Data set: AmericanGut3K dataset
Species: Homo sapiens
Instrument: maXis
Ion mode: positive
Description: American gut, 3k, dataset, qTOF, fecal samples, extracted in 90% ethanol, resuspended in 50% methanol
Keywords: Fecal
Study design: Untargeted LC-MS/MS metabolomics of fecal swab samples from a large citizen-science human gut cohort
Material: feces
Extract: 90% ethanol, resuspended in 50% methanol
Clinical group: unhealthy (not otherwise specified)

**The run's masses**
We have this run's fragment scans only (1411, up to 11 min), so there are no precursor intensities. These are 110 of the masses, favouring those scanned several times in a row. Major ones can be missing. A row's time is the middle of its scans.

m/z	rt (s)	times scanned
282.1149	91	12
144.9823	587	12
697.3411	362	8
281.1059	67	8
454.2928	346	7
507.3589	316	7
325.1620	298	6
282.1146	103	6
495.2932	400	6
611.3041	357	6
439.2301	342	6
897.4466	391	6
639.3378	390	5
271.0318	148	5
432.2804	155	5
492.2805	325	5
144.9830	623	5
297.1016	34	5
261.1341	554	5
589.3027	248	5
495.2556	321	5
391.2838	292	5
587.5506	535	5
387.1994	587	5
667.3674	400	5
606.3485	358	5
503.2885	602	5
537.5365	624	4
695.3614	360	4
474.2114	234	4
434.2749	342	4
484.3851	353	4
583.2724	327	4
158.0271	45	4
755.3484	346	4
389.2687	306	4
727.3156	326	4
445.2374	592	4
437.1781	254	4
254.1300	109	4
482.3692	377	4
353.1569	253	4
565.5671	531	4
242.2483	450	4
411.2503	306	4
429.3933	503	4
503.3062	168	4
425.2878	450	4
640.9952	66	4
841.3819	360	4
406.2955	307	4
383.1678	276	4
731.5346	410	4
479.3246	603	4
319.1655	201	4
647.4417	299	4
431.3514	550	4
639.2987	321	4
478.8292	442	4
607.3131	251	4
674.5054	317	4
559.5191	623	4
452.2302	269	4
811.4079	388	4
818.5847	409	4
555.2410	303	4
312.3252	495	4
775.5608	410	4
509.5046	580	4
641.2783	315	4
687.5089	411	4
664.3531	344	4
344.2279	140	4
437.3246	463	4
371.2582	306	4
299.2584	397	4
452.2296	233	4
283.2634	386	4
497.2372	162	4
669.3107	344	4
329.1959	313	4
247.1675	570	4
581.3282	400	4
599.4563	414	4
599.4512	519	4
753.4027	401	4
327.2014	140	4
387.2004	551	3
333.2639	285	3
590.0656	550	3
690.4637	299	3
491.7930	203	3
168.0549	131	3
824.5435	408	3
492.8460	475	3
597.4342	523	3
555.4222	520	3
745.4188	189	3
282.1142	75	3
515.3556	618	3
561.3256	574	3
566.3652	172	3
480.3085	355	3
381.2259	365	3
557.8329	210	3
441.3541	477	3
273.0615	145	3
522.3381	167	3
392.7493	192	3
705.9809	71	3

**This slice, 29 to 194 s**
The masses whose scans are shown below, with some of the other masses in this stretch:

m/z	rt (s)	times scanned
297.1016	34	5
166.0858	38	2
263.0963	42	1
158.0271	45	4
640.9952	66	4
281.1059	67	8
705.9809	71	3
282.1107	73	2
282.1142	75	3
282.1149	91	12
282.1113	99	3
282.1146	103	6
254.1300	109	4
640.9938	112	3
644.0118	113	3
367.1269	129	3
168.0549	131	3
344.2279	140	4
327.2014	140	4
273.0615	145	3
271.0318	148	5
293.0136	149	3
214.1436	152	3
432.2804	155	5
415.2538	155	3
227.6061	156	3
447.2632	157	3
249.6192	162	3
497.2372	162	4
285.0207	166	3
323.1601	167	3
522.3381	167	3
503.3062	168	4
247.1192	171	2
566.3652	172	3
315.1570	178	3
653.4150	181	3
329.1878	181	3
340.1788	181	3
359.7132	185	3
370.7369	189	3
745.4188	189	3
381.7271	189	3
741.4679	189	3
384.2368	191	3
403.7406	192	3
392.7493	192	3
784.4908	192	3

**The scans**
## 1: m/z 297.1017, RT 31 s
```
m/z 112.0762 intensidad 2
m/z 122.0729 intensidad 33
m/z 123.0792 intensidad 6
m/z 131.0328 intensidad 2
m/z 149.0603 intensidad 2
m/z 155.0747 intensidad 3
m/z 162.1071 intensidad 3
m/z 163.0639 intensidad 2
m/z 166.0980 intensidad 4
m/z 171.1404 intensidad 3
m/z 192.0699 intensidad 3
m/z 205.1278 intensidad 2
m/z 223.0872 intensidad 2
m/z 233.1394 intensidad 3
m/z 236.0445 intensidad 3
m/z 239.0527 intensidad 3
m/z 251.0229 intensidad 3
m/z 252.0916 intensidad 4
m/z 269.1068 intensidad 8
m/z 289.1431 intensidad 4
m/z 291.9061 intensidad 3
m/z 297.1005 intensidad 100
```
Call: Mass differences fit CO to 269.1068. Tentative composition C12H17N4O3S+. A better scan would help confirm this.

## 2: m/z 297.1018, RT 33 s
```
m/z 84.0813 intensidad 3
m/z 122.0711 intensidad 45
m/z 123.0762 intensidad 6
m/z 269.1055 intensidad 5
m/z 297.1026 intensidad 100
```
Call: Mass differences fit CO to 269.1055. Fragments: 269.1055 C11H17N4O2S+, 122.0711 C6H8N3+, 84.0813 C5H10N+. Tentative composition C12H17N4O3S+.

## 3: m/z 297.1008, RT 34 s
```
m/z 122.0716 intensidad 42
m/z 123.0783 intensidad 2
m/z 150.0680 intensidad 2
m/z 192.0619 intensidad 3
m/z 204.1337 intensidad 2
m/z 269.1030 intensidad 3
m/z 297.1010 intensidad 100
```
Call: Tentative composition C12H17N4O3S+. A better scan would help confirm this.

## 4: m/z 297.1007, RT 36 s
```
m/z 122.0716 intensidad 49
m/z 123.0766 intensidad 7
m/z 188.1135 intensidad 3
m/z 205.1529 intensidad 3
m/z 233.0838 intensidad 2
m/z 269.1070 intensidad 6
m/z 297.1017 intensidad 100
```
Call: Assigned product ions: 269.1070 C11H17N4O2S+, 233.0838 C11H13N4S+, 122.0716 C6H8N3+. Tentative composition C12H17N4O3S+.

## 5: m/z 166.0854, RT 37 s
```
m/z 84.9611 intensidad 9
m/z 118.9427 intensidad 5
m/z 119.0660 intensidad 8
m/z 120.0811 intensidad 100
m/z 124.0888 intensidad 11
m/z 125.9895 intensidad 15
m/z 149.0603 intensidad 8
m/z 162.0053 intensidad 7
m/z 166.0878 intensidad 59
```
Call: By mass alone: 120.0811 C8H10N+. Candidate ion formulas, none certain: C9H12NO2+ 0.82. The first would be C9H11NO2 as [M+H]+. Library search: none.

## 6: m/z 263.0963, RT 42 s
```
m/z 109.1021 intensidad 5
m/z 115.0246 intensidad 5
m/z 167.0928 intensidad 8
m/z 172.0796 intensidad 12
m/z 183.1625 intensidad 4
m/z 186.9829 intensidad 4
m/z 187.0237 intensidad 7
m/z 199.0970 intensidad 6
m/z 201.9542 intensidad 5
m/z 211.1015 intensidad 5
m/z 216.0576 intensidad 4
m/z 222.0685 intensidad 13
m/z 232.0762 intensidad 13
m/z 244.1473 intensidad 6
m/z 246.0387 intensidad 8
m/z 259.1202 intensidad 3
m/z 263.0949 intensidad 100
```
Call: Ion formula C12H15N4OS+; adduct and structure open.

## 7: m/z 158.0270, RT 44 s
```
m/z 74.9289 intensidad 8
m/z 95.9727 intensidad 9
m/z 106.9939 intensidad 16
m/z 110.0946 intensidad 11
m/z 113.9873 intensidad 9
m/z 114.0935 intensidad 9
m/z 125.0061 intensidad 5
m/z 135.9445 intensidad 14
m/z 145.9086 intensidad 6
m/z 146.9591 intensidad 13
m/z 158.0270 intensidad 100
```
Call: Tentative composition C6H8NO2S+.

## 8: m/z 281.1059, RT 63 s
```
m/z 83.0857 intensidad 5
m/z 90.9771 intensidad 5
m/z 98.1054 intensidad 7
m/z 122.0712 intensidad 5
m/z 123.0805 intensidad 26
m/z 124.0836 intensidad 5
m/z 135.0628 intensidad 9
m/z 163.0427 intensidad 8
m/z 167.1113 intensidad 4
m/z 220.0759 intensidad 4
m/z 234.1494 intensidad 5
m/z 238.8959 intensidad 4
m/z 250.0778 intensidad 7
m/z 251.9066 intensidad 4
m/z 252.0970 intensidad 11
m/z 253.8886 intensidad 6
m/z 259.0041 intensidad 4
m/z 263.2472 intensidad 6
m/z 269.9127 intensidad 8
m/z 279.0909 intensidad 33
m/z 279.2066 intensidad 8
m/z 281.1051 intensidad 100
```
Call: Tentative composition C12H17N4O2S+. A better scan would help confirm this.

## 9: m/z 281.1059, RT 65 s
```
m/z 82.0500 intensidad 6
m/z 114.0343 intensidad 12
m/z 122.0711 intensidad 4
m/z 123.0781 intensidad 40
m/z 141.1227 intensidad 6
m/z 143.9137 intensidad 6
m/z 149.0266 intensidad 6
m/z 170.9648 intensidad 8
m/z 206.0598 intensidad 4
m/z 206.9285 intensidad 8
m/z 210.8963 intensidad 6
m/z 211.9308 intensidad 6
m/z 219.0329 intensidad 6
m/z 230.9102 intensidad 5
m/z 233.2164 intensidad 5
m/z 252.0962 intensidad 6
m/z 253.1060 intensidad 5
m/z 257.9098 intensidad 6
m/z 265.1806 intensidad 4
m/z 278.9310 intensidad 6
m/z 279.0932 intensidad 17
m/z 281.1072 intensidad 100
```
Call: Tentative composition C12H17N4O2S+. A better scan would help confirm this.

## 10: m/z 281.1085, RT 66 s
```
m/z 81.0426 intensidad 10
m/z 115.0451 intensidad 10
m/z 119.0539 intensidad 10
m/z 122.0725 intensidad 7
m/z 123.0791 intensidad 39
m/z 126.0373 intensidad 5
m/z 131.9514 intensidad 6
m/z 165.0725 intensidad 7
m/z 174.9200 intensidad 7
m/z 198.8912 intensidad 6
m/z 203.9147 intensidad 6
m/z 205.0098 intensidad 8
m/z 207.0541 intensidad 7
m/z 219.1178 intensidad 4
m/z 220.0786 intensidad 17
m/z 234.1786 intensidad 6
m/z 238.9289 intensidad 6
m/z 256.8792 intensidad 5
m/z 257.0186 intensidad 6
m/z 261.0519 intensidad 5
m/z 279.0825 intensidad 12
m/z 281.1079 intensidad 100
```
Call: Tentative composition C12H17N4O2S+. A better scan would help confirm this.

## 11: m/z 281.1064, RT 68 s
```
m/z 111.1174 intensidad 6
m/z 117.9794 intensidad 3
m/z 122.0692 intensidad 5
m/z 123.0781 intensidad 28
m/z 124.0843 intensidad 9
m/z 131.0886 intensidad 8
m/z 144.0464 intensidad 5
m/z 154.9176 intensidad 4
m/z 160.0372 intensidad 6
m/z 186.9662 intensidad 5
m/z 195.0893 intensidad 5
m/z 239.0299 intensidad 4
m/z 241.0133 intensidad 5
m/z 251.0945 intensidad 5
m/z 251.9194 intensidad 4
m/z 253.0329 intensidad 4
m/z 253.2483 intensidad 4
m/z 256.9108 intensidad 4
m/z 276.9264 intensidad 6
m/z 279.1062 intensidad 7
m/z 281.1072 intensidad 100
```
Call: Mass differences fit CH2O to 251.0945. Tentative composition C12H17N4O2S+. A better scan would help confirm this.

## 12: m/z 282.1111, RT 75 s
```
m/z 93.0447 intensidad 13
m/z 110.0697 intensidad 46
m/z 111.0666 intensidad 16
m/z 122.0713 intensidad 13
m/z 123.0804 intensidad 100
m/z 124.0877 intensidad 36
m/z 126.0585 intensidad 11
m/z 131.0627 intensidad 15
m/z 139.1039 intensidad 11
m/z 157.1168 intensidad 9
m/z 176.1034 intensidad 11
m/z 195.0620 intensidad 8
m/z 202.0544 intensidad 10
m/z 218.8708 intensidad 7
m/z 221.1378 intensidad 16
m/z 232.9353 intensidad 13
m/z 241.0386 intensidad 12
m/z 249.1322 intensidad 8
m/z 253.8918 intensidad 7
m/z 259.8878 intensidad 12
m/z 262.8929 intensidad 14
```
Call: By mass alone: 123.0804 C8H11O+, 93.0447 C5H5N2+. Formula: undetermined. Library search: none.

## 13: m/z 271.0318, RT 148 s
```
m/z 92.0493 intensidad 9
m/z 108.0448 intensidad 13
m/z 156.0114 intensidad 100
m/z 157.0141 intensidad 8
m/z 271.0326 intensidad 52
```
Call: [M+H]+ of sulfamethizole (C9H10N4O2S2); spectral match. Cc1nnc(NS(=O)(=O)c2ccc(N)cc2)s1

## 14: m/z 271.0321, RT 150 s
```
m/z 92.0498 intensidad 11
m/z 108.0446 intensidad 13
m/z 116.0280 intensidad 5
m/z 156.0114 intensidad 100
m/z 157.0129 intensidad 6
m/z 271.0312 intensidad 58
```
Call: Peaks explained: 156.0114 C6H6NO2S+, 108.0446 C6H6NO+, 92.0498 C6H6N+. [M+H]+, C9H10N4O2S2, Cc1nnc(NS(=O)(=O)c2ccc(N)cc2)s1, sulfamethizole [level 2]

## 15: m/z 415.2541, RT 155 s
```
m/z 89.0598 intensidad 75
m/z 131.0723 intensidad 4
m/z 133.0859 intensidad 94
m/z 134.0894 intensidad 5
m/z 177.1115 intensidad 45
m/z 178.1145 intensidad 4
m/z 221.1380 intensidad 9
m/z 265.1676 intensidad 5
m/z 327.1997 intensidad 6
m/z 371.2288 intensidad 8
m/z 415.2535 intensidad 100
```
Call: Assigned ions: 177.1115 C8H17O4+, 133.0859 C6H13O3+, 89.0598 C4H9O2+. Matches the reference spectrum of Nonaethylene glycol. Formula C18H38O10, ion [M+H]+, structure OCCOCCOCCOCCOCCOCCOCCOCCOCCO.

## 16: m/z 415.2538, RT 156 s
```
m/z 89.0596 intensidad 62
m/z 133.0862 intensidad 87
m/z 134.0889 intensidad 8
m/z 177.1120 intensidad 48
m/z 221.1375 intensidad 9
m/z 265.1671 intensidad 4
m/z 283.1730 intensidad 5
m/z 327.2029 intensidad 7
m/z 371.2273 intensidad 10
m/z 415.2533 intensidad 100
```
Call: Neutral formula C18H38O10 ([M+H]+); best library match Nonaethylene glycol, SMILES OCCOCCOCCOCCOCCOCCOCCOCCOCCO.

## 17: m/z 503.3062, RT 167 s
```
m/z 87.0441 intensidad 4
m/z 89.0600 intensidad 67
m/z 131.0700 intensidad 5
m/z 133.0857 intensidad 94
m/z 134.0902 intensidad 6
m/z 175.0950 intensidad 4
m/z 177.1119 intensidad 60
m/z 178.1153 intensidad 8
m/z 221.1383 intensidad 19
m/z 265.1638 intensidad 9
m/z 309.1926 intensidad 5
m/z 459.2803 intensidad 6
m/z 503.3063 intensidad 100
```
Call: C22H46O12, seen as [M+H]+. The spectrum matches undecaethylene glycol, OCCOCCOCCOCCOCCOCCOCCOCCOCCOCCOCCO (MSI level 2).

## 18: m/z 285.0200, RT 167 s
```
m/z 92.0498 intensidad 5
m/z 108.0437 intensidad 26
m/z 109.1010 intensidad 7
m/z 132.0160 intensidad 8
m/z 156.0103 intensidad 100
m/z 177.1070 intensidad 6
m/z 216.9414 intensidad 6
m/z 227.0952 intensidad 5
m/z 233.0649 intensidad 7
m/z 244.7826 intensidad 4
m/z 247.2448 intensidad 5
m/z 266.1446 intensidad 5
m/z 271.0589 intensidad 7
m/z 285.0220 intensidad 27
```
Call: [M+H]+ of C10H9ClN4O2S: Sulfachloropyridazine, Nc1ccc(S(=O)(=O)Nc2ccc(Cl)nn2)cc1, or an isomer much like it. Likely class: Benzene and substituted derivatives.
Structure candidates for C10H9ClN4O2S [M+H]+, most likely first: Sulfachloropyridazine, Nc1ccc(S(=O)(=O)Nc2ccc(Cl)nn2)cc1: 0.43 | Sulfaclozine, Nc1ccc(S(=O)(=O)Nc2cncc(Cl)n2)cc1: 0.26 | sulfachlorpyrazine, Nc1ccc(S(=O)(=O)Nc2cnc(Cl)cn2)cc1: 0.03 | other: 0.28

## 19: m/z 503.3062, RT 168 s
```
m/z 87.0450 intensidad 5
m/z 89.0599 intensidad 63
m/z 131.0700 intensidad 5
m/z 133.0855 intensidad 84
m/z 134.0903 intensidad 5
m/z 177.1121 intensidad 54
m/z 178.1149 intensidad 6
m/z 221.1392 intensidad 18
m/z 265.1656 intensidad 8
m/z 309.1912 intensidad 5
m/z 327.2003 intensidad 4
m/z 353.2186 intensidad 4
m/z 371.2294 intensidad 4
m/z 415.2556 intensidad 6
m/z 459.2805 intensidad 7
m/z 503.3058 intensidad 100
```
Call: C22H46O12, seen as [M+H]+. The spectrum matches undecaethylene glycol, OCCOCCOCCOCCOCCOCCOCCOCCOCCOCCOCCO (MSI level 2).

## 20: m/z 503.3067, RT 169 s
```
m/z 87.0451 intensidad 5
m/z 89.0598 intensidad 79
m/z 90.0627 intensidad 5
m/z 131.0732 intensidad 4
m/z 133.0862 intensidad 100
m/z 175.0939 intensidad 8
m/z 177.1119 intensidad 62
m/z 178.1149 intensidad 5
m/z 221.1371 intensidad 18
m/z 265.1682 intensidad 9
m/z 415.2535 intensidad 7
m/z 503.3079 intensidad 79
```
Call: Putatively undecaethylene glycol (C22H46O12, [M+H]+): OCCOCCOCCOCCOCCOCCOCCOCCOCCOCCOCCO

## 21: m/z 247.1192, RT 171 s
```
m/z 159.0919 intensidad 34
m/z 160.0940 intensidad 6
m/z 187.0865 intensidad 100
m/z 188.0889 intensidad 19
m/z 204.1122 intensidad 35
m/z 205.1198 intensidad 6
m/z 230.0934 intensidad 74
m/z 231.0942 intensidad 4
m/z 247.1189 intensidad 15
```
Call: Likely formula C12H14N4O2 ([M+H]+, ion C12H15N4O2+).

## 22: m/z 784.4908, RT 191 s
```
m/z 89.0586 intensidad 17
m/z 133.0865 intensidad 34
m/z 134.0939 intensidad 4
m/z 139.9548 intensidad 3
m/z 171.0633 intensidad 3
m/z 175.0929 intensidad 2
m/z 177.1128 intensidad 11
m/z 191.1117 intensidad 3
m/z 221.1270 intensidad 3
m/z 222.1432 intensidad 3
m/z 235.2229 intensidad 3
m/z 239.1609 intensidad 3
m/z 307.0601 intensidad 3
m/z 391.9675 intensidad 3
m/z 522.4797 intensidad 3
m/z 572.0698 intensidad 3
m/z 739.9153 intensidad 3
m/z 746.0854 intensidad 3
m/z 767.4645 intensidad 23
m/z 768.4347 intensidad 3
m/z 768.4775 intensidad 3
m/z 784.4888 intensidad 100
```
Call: [M+NH4]+ of C34H70O18: HO-PEG17-OH, OCCOCCOCCOCCOCCOCCOCCOCCOCCOCCOCCOCCOCCOCCOCCOCCOCCO.
Structure candidates for C34H70O18 [M+NH4]+, most likely first: HO-PEG17-OH, OCCOCCOCCOCCOCCOCCOCCOCCOCCOCCOCCOCCOCCOCCOCCOCCOCCO: 0.96 | other: 0.04

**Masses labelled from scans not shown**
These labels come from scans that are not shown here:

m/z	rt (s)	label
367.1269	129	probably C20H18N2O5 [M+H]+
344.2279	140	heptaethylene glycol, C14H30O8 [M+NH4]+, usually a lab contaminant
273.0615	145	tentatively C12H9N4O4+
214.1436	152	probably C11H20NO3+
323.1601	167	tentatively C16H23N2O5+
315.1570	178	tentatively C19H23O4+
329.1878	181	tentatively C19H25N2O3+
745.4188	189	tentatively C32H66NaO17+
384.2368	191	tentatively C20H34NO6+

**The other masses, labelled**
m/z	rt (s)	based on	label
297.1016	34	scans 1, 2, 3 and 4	tentatively C12H17N4O3S+
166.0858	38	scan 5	unknown
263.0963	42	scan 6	probably C12H15N4OS+
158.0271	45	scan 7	tentatively C6H8NO2S+
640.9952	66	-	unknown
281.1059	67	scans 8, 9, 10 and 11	tentatively C12H17N4O2S+
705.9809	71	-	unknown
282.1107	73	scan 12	unknown
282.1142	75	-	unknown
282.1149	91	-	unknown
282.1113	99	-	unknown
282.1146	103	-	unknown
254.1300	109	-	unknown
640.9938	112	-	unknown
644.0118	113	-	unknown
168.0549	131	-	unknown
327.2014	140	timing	probably [M+H]+ of the molecule that gives 344.2279 (heptaethylene glycol), usually a lab contaminant
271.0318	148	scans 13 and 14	putatively sulfamethizole, C9H10N4O2S2 [M+H]+, often an added standard
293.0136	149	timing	probably [M+Na]+ of the molecule that gives 271.0318 (putatively sulfamethizole), often an added standard
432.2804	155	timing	probably [M+NH4]+ of the molecule that gives 415.2538 (putatively Nonaethylene glycol), usually a lab contaminant
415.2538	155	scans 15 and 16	putatively Nonaethylene glycol, C18H38O10 [M+H]+, usually a lab contaminant
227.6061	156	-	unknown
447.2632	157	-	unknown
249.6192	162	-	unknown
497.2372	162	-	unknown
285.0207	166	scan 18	Sulfachloropyridazine or an isomer, C10H9ClN4O2S [M+H]+, often an added standard
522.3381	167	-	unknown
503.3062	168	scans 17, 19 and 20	putatively undecaethylene glycol, C22H46O12 [M+H]+, usually a lab contaminant
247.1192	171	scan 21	probably C12H14N4O2 [M+H]+
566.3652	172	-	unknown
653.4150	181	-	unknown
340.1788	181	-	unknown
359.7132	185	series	probably an ethoxylated polymer, one of a series with steps of C2H4O
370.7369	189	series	probably an ethoxylated polymer, one of a series with steps of C2H4O
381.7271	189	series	probably an ethoxylated polymer, one of a series with steps of C2H4O
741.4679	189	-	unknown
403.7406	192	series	probably an ethoxylated polymer, one of a series with steps of C2H4O
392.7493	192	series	probably an ethoxylated polymer, one of a series with steps of C2H4O
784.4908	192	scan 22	HO-PEG17-OH, C34H70O18 [M+NH4]+, usually a lab contaminant

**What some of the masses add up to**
- At 140 s, 2 masses probably come from one molecule, heptaethylene glycol (C14H30O8), usually a lab contaminant: 344.2279 [M+NH4]+ and 327.2014 [M+H]+.
- At 148 s, 2 masses probably come from one molecule, putatively sulfamethizole (C9H10N4O2S2), often an added standard: 271.0318 [M+H]+ and 293.0136 [M+Na]+.
- At 155 s, 2 masses probably come from one molecule, putatively Nonaethylene glycol (C18H38O10), usually a lab contaminant: 415.2538 [M+H]+ and 432.2804 [M+NH4]+.